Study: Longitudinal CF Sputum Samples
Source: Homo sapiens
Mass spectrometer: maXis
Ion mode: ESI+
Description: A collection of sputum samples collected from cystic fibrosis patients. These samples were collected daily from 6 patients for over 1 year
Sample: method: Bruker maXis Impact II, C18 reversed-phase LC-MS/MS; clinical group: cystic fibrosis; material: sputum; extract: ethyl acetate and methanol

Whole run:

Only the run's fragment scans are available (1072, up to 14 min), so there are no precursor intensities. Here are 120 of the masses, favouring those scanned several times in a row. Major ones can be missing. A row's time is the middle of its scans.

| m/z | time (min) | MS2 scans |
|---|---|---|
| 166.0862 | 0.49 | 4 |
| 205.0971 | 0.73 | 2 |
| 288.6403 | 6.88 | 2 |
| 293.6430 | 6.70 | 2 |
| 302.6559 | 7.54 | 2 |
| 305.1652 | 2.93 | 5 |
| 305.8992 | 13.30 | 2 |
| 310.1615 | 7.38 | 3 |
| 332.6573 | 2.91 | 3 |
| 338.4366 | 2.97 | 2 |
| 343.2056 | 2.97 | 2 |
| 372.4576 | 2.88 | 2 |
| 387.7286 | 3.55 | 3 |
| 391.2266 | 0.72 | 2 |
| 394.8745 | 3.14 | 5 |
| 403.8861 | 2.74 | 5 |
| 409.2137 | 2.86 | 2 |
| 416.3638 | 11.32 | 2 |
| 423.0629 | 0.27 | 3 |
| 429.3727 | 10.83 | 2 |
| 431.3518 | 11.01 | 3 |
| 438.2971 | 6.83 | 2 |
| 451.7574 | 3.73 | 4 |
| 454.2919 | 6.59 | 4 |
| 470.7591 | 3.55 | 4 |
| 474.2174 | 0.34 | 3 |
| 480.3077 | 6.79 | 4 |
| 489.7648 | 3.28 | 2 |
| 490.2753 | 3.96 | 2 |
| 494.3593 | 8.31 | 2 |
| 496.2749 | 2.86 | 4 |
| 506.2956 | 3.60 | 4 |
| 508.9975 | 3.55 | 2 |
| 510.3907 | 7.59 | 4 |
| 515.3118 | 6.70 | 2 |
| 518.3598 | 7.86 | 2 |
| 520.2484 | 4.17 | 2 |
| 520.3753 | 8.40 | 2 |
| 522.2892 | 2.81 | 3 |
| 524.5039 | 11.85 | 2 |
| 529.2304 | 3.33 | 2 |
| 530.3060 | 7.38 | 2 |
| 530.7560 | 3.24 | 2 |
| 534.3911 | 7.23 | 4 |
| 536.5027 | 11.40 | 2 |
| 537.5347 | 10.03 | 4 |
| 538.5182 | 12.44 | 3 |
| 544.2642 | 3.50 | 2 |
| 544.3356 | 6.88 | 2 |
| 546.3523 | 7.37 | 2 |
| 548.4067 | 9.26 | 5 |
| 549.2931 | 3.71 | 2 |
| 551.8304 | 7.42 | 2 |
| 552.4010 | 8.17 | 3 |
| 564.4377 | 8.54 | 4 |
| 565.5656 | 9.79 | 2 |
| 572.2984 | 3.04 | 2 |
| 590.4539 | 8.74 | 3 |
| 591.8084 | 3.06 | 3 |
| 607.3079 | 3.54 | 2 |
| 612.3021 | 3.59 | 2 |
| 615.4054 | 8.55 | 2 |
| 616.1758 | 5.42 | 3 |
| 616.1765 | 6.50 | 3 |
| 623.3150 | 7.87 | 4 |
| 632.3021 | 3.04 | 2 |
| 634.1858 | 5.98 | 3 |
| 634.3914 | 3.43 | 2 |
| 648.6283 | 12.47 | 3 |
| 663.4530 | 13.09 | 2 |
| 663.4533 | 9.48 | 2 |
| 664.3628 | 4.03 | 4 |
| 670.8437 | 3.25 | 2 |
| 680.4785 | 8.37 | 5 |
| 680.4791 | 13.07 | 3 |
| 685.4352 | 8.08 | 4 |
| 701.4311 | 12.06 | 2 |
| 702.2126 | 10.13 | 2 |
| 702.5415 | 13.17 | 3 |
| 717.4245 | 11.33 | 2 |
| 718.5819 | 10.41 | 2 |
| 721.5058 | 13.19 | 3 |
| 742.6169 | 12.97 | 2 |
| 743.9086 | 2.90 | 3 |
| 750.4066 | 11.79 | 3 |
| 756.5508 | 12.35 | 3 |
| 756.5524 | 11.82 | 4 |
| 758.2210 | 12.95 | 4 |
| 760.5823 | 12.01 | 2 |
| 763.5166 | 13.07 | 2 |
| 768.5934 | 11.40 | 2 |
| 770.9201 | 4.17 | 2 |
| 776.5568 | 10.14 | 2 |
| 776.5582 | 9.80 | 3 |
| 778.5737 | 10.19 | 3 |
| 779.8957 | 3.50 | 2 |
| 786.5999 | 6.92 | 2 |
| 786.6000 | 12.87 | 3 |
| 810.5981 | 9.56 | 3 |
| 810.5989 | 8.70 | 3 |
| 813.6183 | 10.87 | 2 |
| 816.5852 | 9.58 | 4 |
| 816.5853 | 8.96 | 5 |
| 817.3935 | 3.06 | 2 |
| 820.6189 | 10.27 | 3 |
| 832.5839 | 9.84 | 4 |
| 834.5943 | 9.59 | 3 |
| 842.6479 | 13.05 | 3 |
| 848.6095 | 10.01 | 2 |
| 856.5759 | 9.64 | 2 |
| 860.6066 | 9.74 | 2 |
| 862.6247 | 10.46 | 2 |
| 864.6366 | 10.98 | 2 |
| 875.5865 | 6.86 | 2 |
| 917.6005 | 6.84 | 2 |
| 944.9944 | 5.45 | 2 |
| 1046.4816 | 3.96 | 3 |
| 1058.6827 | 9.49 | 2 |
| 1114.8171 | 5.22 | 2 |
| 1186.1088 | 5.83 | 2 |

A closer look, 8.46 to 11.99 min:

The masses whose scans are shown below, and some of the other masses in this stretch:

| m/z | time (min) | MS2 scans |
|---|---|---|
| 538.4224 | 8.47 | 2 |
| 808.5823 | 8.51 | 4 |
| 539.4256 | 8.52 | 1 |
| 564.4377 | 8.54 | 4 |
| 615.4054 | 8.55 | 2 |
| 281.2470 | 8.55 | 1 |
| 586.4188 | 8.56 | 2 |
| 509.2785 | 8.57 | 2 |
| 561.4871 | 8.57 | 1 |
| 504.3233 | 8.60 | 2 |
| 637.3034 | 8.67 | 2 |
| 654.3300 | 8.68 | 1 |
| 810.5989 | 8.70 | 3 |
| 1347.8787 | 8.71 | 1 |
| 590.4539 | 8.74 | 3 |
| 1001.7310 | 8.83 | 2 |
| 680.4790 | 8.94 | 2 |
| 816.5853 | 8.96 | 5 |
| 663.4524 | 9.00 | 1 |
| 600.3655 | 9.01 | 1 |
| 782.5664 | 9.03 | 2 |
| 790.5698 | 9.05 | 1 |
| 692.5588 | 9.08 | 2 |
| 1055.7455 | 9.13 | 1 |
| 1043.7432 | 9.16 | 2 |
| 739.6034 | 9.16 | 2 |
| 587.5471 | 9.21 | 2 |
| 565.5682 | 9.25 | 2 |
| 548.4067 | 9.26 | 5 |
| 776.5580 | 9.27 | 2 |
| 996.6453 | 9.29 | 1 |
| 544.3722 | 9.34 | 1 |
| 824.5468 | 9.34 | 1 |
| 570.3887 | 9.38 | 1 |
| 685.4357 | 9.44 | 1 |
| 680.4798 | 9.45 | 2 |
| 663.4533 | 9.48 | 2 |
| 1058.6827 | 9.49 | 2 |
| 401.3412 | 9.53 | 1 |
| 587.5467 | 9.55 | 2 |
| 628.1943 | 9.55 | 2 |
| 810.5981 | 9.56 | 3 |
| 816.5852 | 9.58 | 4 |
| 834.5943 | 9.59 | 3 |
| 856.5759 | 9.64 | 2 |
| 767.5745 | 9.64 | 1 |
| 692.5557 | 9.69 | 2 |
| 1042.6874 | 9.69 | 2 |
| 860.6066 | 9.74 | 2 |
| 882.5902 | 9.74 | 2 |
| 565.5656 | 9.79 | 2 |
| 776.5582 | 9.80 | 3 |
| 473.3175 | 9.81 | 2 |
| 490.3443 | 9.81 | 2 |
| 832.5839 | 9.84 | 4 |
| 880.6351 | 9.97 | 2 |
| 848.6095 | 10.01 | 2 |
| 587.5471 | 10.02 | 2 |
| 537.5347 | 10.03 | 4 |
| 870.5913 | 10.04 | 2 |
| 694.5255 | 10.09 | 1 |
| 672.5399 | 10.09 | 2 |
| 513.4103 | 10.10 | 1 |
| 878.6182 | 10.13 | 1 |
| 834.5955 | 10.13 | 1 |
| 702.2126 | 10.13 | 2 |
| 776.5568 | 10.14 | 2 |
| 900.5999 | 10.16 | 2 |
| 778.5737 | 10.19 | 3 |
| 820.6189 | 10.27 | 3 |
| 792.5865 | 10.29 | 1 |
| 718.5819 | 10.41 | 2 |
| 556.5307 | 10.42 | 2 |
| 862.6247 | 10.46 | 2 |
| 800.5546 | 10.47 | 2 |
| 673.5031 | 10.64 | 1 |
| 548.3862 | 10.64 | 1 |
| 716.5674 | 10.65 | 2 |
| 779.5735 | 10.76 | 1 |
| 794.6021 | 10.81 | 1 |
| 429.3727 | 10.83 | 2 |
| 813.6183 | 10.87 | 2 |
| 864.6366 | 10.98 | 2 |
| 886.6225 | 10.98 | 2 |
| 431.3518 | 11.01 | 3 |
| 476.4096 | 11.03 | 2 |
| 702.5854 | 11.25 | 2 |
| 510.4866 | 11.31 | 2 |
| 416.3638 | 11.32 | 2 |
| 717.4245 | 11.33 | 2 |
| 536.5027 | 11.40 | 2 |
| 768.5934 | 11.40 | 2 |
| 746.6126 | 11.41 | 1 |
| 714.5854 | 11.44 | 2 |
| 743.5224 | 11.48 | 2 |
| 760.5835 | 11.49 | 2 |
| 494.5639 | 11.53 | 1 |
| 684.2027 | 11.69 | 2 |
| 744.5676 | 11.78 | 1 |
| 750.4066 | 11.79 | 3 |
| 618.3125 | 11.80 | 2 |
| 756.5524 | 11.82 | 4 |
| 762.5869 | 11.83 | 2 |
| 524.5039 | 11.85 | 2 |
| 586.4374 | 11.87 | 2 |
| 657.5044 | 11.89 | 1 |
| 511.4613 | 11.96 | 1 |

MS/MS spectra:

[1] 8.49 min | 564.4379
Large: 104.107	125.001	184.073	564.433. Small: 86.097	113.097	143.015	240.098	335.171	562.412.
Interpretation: Likely the lipid LPC O-22:1 (C30H62NO6P, [M+H]+). Confidence 0.74.
Peak formulas, by exact mass: m/z 564.433 C30H63NO6P+ (precursor); m/z 240.098 C8H19NO5P+; m/z 184.073 C5H15NO4P+; m/z 104.107 C5H14NO+

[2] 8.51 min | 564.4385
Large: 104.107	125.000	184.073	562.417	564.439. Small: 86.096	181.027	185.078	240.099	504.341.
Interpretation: A weak lead: LPC O-22:1, C30H62NO6P, [M+H]+. Confidence 0.90.
Peak formulas, by exact mass: m/z 564.439 C30H63NO6P+ (precursor); m/z 240.099 C8H19NO5P+; m/z 184.073 C5H15NO4P+; m/z 125.000 C2H6O4P+; m/z 104.107 C5H14NO+; m/z 86.096 C5H12N+

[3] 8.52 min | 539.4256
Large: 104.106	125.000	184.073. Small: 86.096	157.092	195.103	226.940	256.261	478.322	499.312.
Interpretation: Ion C28H61NO6P+, likely [M+H]+ of C28H60NO6P; structure open. The selected precursor is its M+1 isotope peak. Confidence 0.74.

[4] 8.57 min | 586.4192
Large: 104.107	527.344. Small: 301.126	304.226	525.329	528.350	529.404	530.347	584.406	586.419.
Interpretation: Elutes with scan 1, and together they fit one molecule, C30H62NO6P, as [M+H]+ there and [M+Na]+ here. Likely the lipid LPC O-22:1 (C30H62NO6P, [M+Na]+). Confidence 0.74.
Peak formulas, by exact mass: m/z 586.419 C30H62NNaO6P+ (precursor); m/z 527.344 C27H53NaO6P+ (loss of C3H9N); m/z 304.226 C19H30NO2+; m/z 104.107 C5H14NO+

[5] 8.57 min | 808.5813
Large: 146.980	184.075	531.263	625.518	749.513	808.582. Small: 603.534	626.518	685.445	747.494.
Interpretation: Likely the lipid PC 38:5 (C46H82NO8P, [M+H]+). Confidence 0.78.
Peak formulas, by exact mass: m/z 808.582 C46H83NO8P+ (precursor); m/z 749.513 C43H74O8P+ (loss of C3H9N); m/z 603.534 C39H71O4+; m/z 184.075 C12H10NO+

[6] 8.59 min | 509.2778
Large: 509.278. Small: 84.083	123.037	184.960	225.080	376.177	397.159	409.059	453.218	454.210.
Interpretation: Best ion formula, uncertain: C29H43NaO4P+. Another ion of the same compound would help confirm this.

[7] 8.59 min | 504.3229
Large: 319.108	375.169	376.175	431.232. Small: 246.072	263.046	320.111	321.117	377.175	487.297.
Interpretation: Best ion formula, uncertain: C29H47NO4P+. Another ion of the same compound would help confirm this.

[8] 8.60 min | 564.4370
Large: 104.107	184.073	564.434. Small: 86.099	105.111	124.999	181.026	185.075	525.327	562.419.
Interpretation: A weak lead: LPC O-22:1, C30H62NO6P, [M+H]+. Confidence 0.92.
Peak formulas, by exact mass: m/z 564.434 C30H63NO6P+ (precursor); m/z 184.073 C5H15NO4P+; m/z 181.026 C5H10O5P+; m/z 124.999 C2H6O4P+; m/z 104.107 C5H14NO+

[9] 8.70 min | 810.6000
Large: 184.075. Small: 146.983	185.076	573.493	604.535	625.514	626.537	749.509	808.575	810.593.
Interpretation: Likely the lipid PC 38:4 (C46H84NO8P, [M+H]+). Confidence 0.81.
Peak formulas, by exact mass: m/z 810.593 C46H85NO8P+ (precursor); m/z 625.514 C34H74O7P+ (loss of C12H11NO); m/z 184.075 C12H10NO+

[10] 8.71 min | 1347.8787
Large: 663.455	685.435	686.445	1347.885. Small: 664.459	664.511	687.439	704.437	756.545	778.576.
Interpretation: Best ion formula, uncertain: C84H126NaO8P2+. Another ion of the same compound would help confirm this. Much of the strong signal is not assigned to this ion.

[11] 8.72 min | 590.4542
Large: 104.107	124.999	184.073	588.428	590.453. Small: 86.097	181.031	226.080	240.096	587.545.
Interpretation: Ion C32H65NO6P+, likely [M+H]+ of C32H64NO6P; structure open. Confidence 0.88. Class: Glycerophospholipids. A better scan would help confirm this.
Peak formulas, by exact mass: m/z 590.453 C32H65NO6P+ (precursor); m/z 184.073 C5H15NO4P+; m/z 124.999 C2H6O4P+; m/z 104.107 C5H14NO+; m/z 86.097 C5H12N+

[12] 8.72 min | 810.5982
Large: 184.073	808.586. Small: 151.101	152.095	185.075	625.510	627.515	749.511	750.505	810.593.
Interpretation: Likely the lipid PC 38:4 (C46H84NO8P, [M+H]+). A better scan would help confirm this. Confidence 0.75.
Peak formulas, by exact mass: m/z 810.593 C46H85NO8P+ (precursor); m/z 627.515 C44H67O2+; m/z 184.073 C5H15NO4P+

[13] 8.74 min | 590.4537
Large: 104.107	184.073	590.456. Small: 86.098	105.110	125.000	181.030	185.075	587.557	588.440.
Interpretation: A weak lead: LPC O-24:2, C32H64NO6P, [M+H]+. A better scan would help confirm this. Confidence 0.69.
Peak formulas, by exact mass: m/z 590.456 C32H65NO6P+ (precursor); m/z 184.073 C5H15NO4P+; m/z 125.000 C2H6O4P+; m/z 104.107 C5H14NO+

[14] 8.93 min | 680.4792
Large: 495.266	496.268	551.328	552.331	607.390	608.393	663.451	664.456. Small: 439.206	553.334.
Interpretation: Likely Tris(2,4-di-tert-butylphenyl)phosphate, CC(C)(C)c1ccc(OP(=O)(Oc2ccc(C(C)(C)C)cc2C(C)(C)C)Oc2ccc(C(C)(C)C)cc2C(C)(C)C)c(C(C)(C)C)c1 or a close isomer (C42H63O4P, [M+NH4]+). Confidence 0.86.
Candidates for C42H63O4P [M+NH4]+, with the chance of each: Tris(2,4-di-tert-butylphenyl)phosphate, CC(C)(C)c1ccc(OP(=O)(Oc2ccc(C(C)(C)C)cc2C(C)(C)C)Oc2ccc(C(C)(C)C)cc2C(C)(C)C)c(C(C)(C)C)c1: 0.40; not listed: 0.60
Peak formulas, by exact mass: m/z 663.451 C42H64O4P+ (loss of NH3); m/z 607.390 C38H56O4P+ (loss of C4H11N); m/z 551.328 C34H48O4P+ (loss of C8H19N); m/z 495.266 C30H40O4P+ (loss of C12H27N)

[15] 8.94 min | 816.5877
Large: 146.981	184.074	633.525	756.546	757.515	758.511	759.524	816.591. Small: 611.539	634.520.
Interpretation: A weak lead: PC O-38:5, C46H84NO7P, [M+Na]+. A better scan would help confirm this. Confidence 0.68.
Peak formulas, by exact mass: m/z 816.591 C46H84NNaO7P+ (precursor); m/z 758.511 C42H74NNaO7P+ (loss of C4H10); m/z 757.515 C43H75NaO7P+ (loss of C3H9N); m/z 633.525 C43H69O3+; m/z 146.981 C2H5NaO4P+

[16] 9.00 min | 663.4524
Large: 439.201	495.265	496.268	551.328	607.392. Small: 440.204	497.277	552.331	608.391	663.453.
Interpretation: Appears at about the same time as scan 14, and together they fit one molecule, C42H63O4P, as [M+NH4]+ there and [M+H]+ here. Neutral formula C42H63O4P ([M+H]+); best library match Tris(2,4-di-tert-butylphenyl)phosphate, SMILES CC(C)(C)c1ccc(OP(=O)(Oc2ccc(C(C)(C)C)cc2C(C)(C)C)Oc2ccc(C(C)(C)C)cc2C(C)(C)C)c(C(C)(C)C)c1.
Peak formulas, by exact mass: m/z 663.453 C42H64O4P+ (precursor); m/z 607.392 C38H56O4P+ (loss of C4H8); m/z 551.328 C34H48O4P+ (loss of C8H16); m/z 495.265 C30H40O4P+ (loss of C12H24); m/z 439.201 C26H32O4P+

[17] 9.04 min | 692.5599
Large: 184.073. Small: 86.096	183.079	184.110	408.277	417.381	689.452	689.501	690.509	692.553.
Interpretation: Lipid: PC O-30:0 (C38H78NO7P, [M+H]+).
Peak formulas, by exact mass: m/z 692.553 C38H79NO7P+ (precursor); m/z 184.110 C6H19NO3P+; m/z 184.073 C5H15NO4P+; m/z 86.096 C5H12N+

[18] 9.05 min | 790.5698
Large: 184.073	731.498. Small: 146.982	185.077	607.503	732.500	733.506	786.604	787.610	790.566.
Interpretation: Best ion formula, uncertain: C44H82NNaO7P+. Confidence 0.74.
Peak formulas, by exact mass: m/z 790.566 C44H82NNaO7P+ (precursor); m/z 731.498 C41H73NaO7P+ (loss of C3H9N); m/z 146.982 C2H5NaO4P+

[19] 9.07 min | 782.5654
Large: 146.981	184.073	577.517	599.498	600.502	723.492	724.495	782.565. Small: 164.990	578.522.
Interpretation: The ion is C42H82NNaO8P+. Confidence 0.97.
Peak formulas, by exact mass: m/z 782.565 C42H82NNaO8P+ (precursor); m/z 723.492 C39H73NaO8P+ (loss of C3H9N); m/z 599.498 C37H68NaO4+ (loss of C5H14NO4P); m/z 146.981 C2H5NaO4P+

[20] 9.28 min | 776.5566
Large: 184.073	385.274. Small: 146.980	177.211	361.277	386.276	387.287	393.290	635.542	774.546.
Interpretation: Best ion formula, uncertain: C45H79NO7P+. Confidence 0.74.
Peak formulas, by exact mass: m/z 635.542 C43H71O3+ (loss of C2H8NO4P); m/z 385.274 C25H37O3+; m/z 361.277 C26H35N+•; m/z 184.073 C5H15NO4P+

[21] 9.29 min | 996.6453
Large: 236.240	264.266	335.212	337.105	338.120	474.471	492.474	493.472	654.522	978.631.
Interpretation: Best ion formula, uncertain: C50H94NO18+. A better scan would help confirm this.

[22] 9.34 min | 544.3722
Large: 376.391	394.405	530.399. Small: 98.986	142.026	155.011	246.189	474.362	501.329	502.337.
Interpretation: Best ion formula, uncertain: C27H56NNaO6P+. Confidence 0.57.
Peak formulas, by exact mass: m/z 501.329 C25H51NaO6P+ (loss of C2H5N); m/z 394.405 C26H52NO+ (loss of CH4NaO5P); m/z 376.391 C24H51NNa+ (loss of C3H5O6P)

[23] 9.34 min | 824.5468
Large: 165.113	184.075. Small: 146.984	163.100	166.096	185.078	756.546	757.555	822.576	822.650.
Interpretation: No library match. No formula scored well.

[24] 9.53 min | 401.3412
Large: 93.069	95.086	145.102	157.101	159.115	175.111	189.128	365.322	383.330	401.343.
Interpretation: Ion C27H45O2+, likely [M+H]+ of C27H44O2; structure open.

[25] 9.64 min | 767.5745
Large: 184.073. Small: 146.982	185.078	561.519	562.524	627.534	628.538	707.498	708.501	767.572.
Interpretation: The ion is C44H81NO7P+. The selected precursor is its M+1 isotope peak. Confidence 0.90.

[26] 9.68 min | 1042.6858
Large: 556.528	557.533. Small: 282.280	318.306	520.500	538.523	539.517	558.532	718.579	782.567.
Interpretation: Best ion formula, uncertain: C52H100NO19+. Much of the strong signal is not assigned to this ion.

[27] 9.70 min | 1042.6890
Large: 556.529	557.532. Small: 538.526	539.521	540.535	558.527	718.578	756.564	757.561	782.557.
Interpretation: Best ion formula, uncertain: C52H100NO19+. Much of the strong signal is not assigned to this ion.

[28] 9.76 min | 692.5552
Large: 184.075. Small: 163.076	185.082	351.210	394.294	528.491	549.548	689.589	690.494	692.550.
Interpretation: A weak lead: PC O-30:0, C38H78NO7P, [M+H]+. A better scan would help confirm this. Confidence 0.67.
Peak formulas, by exact mass: m/z 692.550 C38H79NO7P+ (precursor); m/z 184.075 C12H10NO+; m/z 163.076 C10H11O2+

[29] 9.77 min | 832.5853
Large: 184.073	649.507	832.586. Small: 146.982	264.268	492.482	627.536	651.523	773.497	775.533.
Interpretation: Ion C48H83NO8P+, likely [M+H]+ of C48H82NO8P; structure open. Confidence 0.87.
Peak formulas, by exact mass: m/z 832.586 C48H83NO8P+ (precursor); m/z 627.536 C41H71O4+; m/z 264.268 C18H34N+; m/z 184.073 C5H15NO4P+

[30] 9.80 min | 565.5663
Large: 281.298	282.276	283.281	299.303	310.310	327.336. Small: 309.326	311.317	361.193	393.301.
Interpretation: Ion C36H73N2O2+, likely [M+H]+ of C36H72N2O2; structure open. Much of the strong signal is not assigned to this ion.

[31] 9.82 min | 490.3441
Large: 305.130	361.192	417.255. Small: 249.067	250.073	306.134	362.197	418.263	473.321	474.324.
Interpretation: Best ion formula, uncertain: C29H49NO3P+. A better scan would help confirm this. Confidence 0.76.
Candidates for C29H45O3P [M+NH4]+, with the chance of each: bis(2,4-ditert-butylphenyl) methyl phosphite, COP(Oc1ccc(C(C)(C)C)cc1C(C)(C)C)Oc1ccc(C(C)(C)C)cc1C(C)(C)C: 0.29; CC(C)(C)c1ccc(OP(C)(=O)Oc2ccc(C(C)(C)C)cc2C(C)(C)C)c(C(C)(C)C)c1: 0.08; not listed: 0.63
Peak formulas, by exact mass: m/z 417.255 C25H38O3P+ (loss of C4H11N); m/z 361.192 C21H30O3P+ (loss of C8H19N); m/z 305.130 C17H22O3P+ (loss of C12H27N); m/z 249.067 C13H14O3P+

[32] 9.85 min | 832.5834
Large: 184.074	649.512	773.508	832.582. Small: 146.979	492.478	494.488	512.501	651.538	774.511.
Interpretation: Ion C48H83NO8P+, likely [M+H]+ of C48H82NO8P; structure open. Confidence 0.81.
Peak formulas, by exact mass: m/z 832.582 C48H83NO8P+ (precursor); m/z 773.508 C45H74O8P+ (loss of C3H9N); m/z 651.538 C46H69NO+•; m/z 512.501 C32H66NO3+; m/z 492.478 C32H62NO2+; m/z 184.074 C5H15NO4P+

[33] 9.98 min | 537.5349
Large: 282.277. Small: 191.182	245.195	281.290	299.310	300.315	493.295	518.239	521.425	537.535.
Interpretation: The ion is C34H69N2O2+. A better scan would help confirm this.

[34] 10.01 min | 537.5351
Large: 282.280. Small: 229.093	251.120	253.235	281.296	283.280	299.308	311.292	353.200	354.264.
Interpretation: [M+H]+ of C34H68N2O2; a weak lead is N-[2-(hexadecanoylamino)ethyl]hexadecanamide, CCCCCCCCCCCCCCCC(=O)NCCNC(=O)CCCCCCCCCCCCCCC or something close to it. Confidence 0.59. Class: Fatty Acyls. A better scan would help confirm this.
Peak formulas, by exact mass: m/z 282.280 C18H36NO+; m/z 281.296 C18H37N2+

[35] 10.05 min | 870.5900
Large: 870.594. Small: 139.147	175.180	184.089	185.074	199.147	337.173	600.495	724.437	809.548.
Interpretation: Likely the lipid Hex2Cer 33:1;O2 (C45H85NO13, [M+Na]+). Another ion of the same compound would help confirm this. Confidence 0.70.
Peak formulas, by exact mass: m/z 870.594 C45H85NNaO13+ (precursor); m/z 600.495 C36H67NNaO4+; m/z 199.147 C15H19+; m/z 184.089 C13H12O+•; m/z 139.147 C10H19+

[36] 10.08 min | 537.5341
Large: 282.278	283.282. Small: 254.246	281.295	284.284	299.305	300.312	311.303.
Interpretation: [M+H]+ of C34H68N2O2; a weak lead is N-[2-(hexadecanoylamino)ethyl]hexadecanamide, CCCCCCCCCCCCCCCC(=O)NCCNC(=O)CCCCCCCCCCCCCCC or something close to it. Confidence 0.68.
Peak formulas, by exact mass: m/z 299.305 C18H39N2O+; m/z 282.278 C18H36NO+; m/z 281.295 C18H37N2+

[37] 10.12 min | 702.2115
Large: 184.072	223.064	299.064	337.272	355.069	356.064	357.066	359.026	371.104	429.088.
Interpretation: Likely siloxane background ion. Confidence 0.95.

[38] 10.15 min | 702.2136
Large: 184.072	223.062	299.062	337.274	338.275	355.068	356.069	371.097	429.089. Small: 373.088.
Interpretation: Likely siloxane background ion. A better scan would help confirm this. Confidence 0.93.

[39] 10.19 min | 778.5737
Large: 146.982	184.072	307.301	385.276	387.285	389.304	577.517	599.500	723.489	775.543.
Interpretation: Best ion formula, uncertain: C45H81NO7P+. Confidence 0.74.
Peak formulas, by exact mass: m/z 599.500 C39H67O4+ (loss of C6H14NO3P); m/z 577.517 C37H69O4+; m/z 389.304 C25H41O3+; m/z 385.276 C28H35N+•; m/z 184.072 C5H15NO4P+

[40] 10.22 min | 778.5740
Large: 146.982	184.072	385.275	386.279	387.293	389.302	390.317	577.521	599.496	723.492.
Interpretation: Best ion formula, uncertain: C45H81NO7P+.

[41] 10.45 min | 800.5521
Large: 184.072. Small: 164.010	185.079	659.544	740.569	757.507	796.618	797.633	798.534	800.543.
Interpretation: Best ion formula, uncertain: C45H80NNaO7P+. Another ion of the same compound would help confirm this. Confidence 0.76.
Peak formulas, by exact mass: m/z 185.079 C7H14NaO4+

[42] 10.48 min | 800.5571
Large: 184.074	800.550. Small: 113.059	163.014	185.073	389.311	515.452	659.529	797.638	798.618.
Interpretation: Best ion formula, uncertain: C47H79NO7P+.

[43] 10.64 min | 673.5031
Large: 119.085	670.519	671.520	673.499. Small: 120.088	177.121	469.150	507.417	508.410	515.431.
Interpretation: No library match. No formula scored well. Small ions: 119.085 C9H11+.

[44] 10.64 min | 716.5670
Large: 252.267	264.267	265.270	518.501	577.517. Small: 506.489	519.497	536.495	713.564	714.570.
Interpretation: The ion is C40H78NO9+.

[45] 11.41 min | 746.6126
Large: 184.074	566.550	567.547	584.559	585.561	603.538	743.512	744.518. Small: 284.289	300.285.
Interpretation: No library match. No formula scored well. Mass differences fit C6H10O5 to 584.559, C6H12O6 to 566.550.

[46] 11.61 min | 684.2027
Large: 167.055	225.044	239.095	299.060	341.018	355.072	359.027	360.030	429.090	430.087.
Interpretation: Likely siloxane background ion. Confidence 0.95.

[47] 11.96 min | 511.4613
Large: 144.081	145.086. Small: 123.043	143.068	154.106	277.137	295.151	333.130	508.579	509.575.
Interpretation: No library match. Tentative formulas, best first: C34H59N2O+, score 0.17. Small ions: 144.081 C10H10N+.

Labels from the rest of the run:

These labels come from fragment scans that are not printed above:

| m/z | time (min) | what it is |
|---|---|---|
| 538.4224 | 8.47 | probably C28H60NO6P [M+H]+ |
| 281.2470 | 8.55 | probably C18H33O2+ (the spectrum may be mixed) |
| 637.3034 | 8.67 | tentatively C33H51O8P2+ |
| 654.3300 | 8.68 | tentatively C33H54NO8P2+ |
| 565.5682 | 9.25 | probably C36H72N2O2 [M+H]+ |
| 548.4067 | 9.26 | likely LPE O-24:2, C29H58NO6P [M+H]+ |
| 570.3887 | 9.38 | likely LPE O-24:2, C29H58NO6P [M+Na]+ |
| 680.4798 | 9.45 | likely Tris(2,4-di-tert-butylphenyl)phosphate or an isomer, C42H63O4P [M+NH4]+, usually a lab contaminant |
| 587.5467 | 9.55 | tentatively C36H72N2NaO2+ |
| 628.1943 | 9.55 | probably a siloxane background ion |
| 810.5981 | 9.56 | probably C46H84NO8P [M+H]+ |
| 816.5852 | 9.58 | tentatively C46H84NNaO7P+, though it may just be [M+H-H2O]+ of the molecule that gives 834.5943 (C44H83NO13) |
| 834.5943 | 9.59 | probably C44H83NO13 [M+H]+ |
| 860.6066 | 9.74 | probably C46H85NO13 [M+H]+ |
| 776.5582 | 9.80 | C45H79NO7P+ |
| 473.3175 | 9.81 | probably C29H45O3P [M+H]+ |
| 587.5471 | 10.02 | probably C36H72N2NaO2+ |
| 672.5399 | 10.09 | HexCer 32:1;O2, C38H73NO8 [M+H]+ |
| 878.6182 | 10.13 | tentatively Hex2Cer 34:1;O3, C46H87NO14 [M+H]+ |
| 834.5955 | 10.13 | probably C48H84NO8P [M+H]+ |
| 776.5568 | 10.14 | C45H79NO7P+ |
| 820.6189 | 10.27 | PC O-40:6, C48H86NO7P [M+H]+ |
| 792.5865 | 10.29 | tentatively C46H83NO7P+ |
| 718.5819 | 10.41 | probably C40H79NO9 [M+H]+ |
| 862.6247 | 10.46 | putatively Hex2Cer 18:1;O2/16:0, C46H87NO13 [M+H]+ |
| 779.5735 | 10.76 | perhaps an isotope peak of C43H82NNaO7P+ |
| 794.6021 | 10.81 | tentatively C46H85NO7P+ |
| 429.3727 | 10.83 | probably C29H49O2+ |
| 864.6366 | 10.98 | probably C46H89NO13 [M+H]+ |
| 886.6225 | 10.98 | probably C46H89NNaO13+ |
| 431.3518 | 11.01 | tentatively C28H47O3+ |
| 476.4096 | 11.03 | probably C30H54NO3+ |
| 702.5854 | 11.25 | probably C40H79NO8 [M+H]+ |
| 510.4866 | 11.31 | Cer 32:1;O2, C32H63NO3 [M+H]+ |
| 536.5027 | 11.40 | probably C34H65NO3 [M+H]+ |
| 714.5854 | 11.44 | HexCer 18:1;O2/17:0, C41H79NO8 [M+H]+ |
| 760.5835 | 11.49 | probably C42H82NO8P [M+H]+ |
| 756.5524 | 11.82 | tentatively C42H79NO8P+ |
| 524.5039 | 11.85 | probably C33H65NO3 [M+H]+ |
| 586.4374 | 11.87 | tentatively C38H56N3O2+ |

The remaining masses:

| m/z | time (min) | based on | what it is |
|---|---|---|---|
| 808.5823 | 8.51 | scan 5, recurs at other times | likely PC 38:5, C46H82NO8P [M+H]+ (perhaps background, or a peak's tail) |
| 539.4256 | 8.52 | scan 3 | perhaps an isotope peak of C28H61NO6P+ |
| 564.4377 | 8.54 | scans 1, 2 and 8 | likely LPC O-22:1, C30H62NO6P [M+H]+ |
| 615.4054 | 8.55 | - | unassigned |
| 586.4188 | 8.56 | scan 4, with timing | probably [M+Na]+ of the molecule that gives 564.4377 (likely LPC O-22:1) |
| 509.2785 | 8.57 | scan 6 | tentatively C29H43NaO4P+ |
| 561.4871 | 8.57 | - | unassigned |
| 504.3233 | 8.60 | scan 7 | tentatively C29H47NO4P+ |
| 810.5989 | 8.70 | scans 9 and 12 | likely PC 38:4, C46H84NO8P [M+H]+ |
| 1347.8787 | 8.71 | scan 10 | tentatively C84H126NaO8P2+ (the spectrum may be mixed) |
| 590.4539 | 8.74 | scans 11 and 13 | tentatively LPC O-24:2, C32H64NO6P [M+H]+ |
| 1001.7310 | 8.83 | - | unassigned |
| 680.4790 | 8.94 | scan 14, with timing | probably [M+NH4]+ of the molecule that gives 663.4524 (putatively Tris(2,4-di-tert-butylphenyl)phosphate), usually a lab contaminant |
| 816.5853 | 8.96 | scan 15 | tentatively PC O-38:5, C46H84NO7P [M+Na]+ |
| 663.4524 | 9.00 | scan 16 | putatively Tris(2,4-di-tert-butylphenyl)phosphate, C42H63O4P [M+H]+, usually a lab contaminant |
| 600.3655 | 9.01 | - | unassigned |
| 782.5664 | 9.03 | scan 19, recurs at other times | C42H82NNaO8P+ (perhaps background, or a peak's tail) |
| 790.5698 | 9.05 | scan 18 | tentatively C44H82NNaO7P+ |
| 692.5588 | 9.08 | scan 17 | PC O-30:0, C38H78NO7P [M+H]+ |
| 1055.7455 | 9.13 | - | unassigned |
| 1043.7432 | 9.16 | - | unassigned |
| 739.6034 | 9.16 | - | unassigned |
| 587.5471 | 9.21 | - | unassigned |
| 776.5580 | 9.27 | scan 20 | tentatively C45H79NO7P+ |
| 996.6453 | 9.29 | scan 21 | tentatively C50H94NO18+ |
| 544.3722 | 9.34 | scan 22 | tentatively C27H56NNaO6P+ |
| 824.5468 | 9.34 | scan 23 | unassigned |
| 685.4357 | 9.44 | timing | probably [M+Na]+ of the molecule that gives 680.4798 (likely Tris(2,4-di-tert-butylphenyl)phosphate or an isomer), usually a lab contaminant |
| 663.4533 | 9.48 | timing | probably [M+H]+ of the molecule that gives 680.4798 (likely Tris(2,4-di-tert-butylphenyl)phosphate or an isomer), usually a lab contaminant |
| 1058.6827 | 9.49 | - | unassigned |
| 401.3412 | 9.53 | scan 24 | probably C27H44O2 [M+H]+ |
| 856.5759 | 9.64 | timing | probably [M+Na]+ of the molecule that gives 834.5943 (C44H83NO13) |
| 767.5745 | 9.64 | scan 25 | perhaps an isotope peak of C44H81NO7P+ |
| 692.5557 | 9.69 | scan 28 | tentatively PC O-30:0, C38H78NO7P [M+H]+ |
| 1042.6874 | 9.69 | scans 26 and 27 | tentatively C52H100NO19+ (the spectrum may be mixed) |
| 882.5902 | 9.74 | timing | probably [M+Na]+ of the molecule that gives 860.6066 (C46H85NO13) |
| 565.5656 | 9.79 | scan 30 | probably C36H72N2O2 [M+H]+ (the spectrum may be mixed) |
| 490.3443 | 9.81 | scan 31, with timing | probably [M+NH4]+ of the molecule that gives 473.3175 (C29H45O3P) |
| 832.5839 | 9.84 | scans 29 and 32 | probably C48H82NO8P [M+H]+ |
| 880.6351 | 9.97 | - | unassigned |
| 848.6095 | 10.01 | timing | probably [M+H]+ of the molecule that gives 870.5913 (likely Hex2Cer 33:1;O2) |
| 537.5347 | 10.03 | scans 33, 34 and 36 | tentatively N-[2-(hexadecanoylamino)ethyl]hexadecanamide or an isomer, C34H68N2O2 [M+H]+, usually a lab contaminant |
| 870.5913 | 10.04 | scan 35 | likely Hex2Cer 33:1;O2, C45H85NO13 [M+Na]+ |
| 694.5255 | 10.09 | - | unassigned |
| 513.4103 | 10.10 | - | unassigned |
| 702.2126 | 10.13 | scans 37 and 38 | probably a siloxane background ion |
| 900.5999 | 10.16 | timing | probably [M+Na]+ of the molecule that gives 878.6182 (tentatively Hex2Cer 34:1;O3) |
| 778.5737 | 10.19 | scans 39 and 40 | tentatively C45H81NO7P+ |
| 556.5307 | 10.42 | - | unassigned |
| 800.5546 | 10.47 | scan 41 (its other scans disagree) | tentatively C45H80NNaO7P+ |
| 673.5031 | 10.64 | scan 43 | unassigned |
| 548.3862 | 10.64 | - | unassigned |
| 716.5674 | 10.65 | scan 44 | probably C40H78NO9+ |
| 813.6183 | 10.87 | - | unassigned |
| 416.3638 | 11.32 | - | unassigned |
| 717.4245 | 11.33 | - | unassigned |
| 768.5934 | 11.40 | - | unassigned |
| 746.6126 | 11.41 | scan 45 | unassigned |
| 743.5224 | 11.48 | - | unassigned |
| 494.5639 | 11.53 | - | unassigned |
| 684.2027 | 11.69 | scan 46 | probably a siloxane background ion |
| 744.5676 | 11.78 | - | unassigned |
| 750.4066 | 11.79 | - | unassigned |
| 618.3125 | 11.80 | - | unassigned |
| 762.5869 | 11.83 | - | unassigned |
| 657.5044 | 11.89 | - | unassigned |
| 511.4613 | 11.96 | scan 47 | unassigned |

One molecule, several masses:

- At 8.54 min, 2 masses probably come from one molecule, likely LPC O-22:1 (C30H62NO6P): 564.4377 [M+H]+ and 586.4188 [M+Na]+.
- At 9.00 min, 2 masses probably come from one molecule, putatively Tris(2,4-di-tert-butylphenyl)phosphate (C42H63O4P), usually a lab contaminant: 663.4524 [M+H]+ and 680.4790 [M+NH4]+.
- At 9.45 min, 3 masses probably come from one molecule, likely Tris(2,4-di-tert-butylphenyl)phosphate or an isomer (C42H63O4P), usually a lab contaminant: 680.4798 [M+NH4]+, 663.4533 [M+H]+ and 685.4357 [M+Na]+.
- At 9.59 min, 2 masses probably come from one molecule, C44H83NO13: 834.5943 [M+H]+ and 856.5759 [M+Na]+.
- At 9.74 min, 2 masses probably come from one molecule, C46H85NO13: 860.6066 [M+H]+ and 882.5902 [M+Na]+.
- At 9.81 min, 2 masses probably come from one molecule, C29H45O3P: 473.3175 [M+H]+ and 490.3443 [M+NH4]+.
- At 10.04 min, 2 masses probably come from one molecule, likely Hex2Cer 33:1;O2 (C45H85NO13): 870.5913 [M+Na]+ and 848.6095 [M+H]+.
- At 10.13 min, 2 masses probably come from one molecule, tentatively Hex2Cer 34:1;O3 (C46H87NO14): 878.6182 [M+H]+ and 900.5999 [M+Na]+.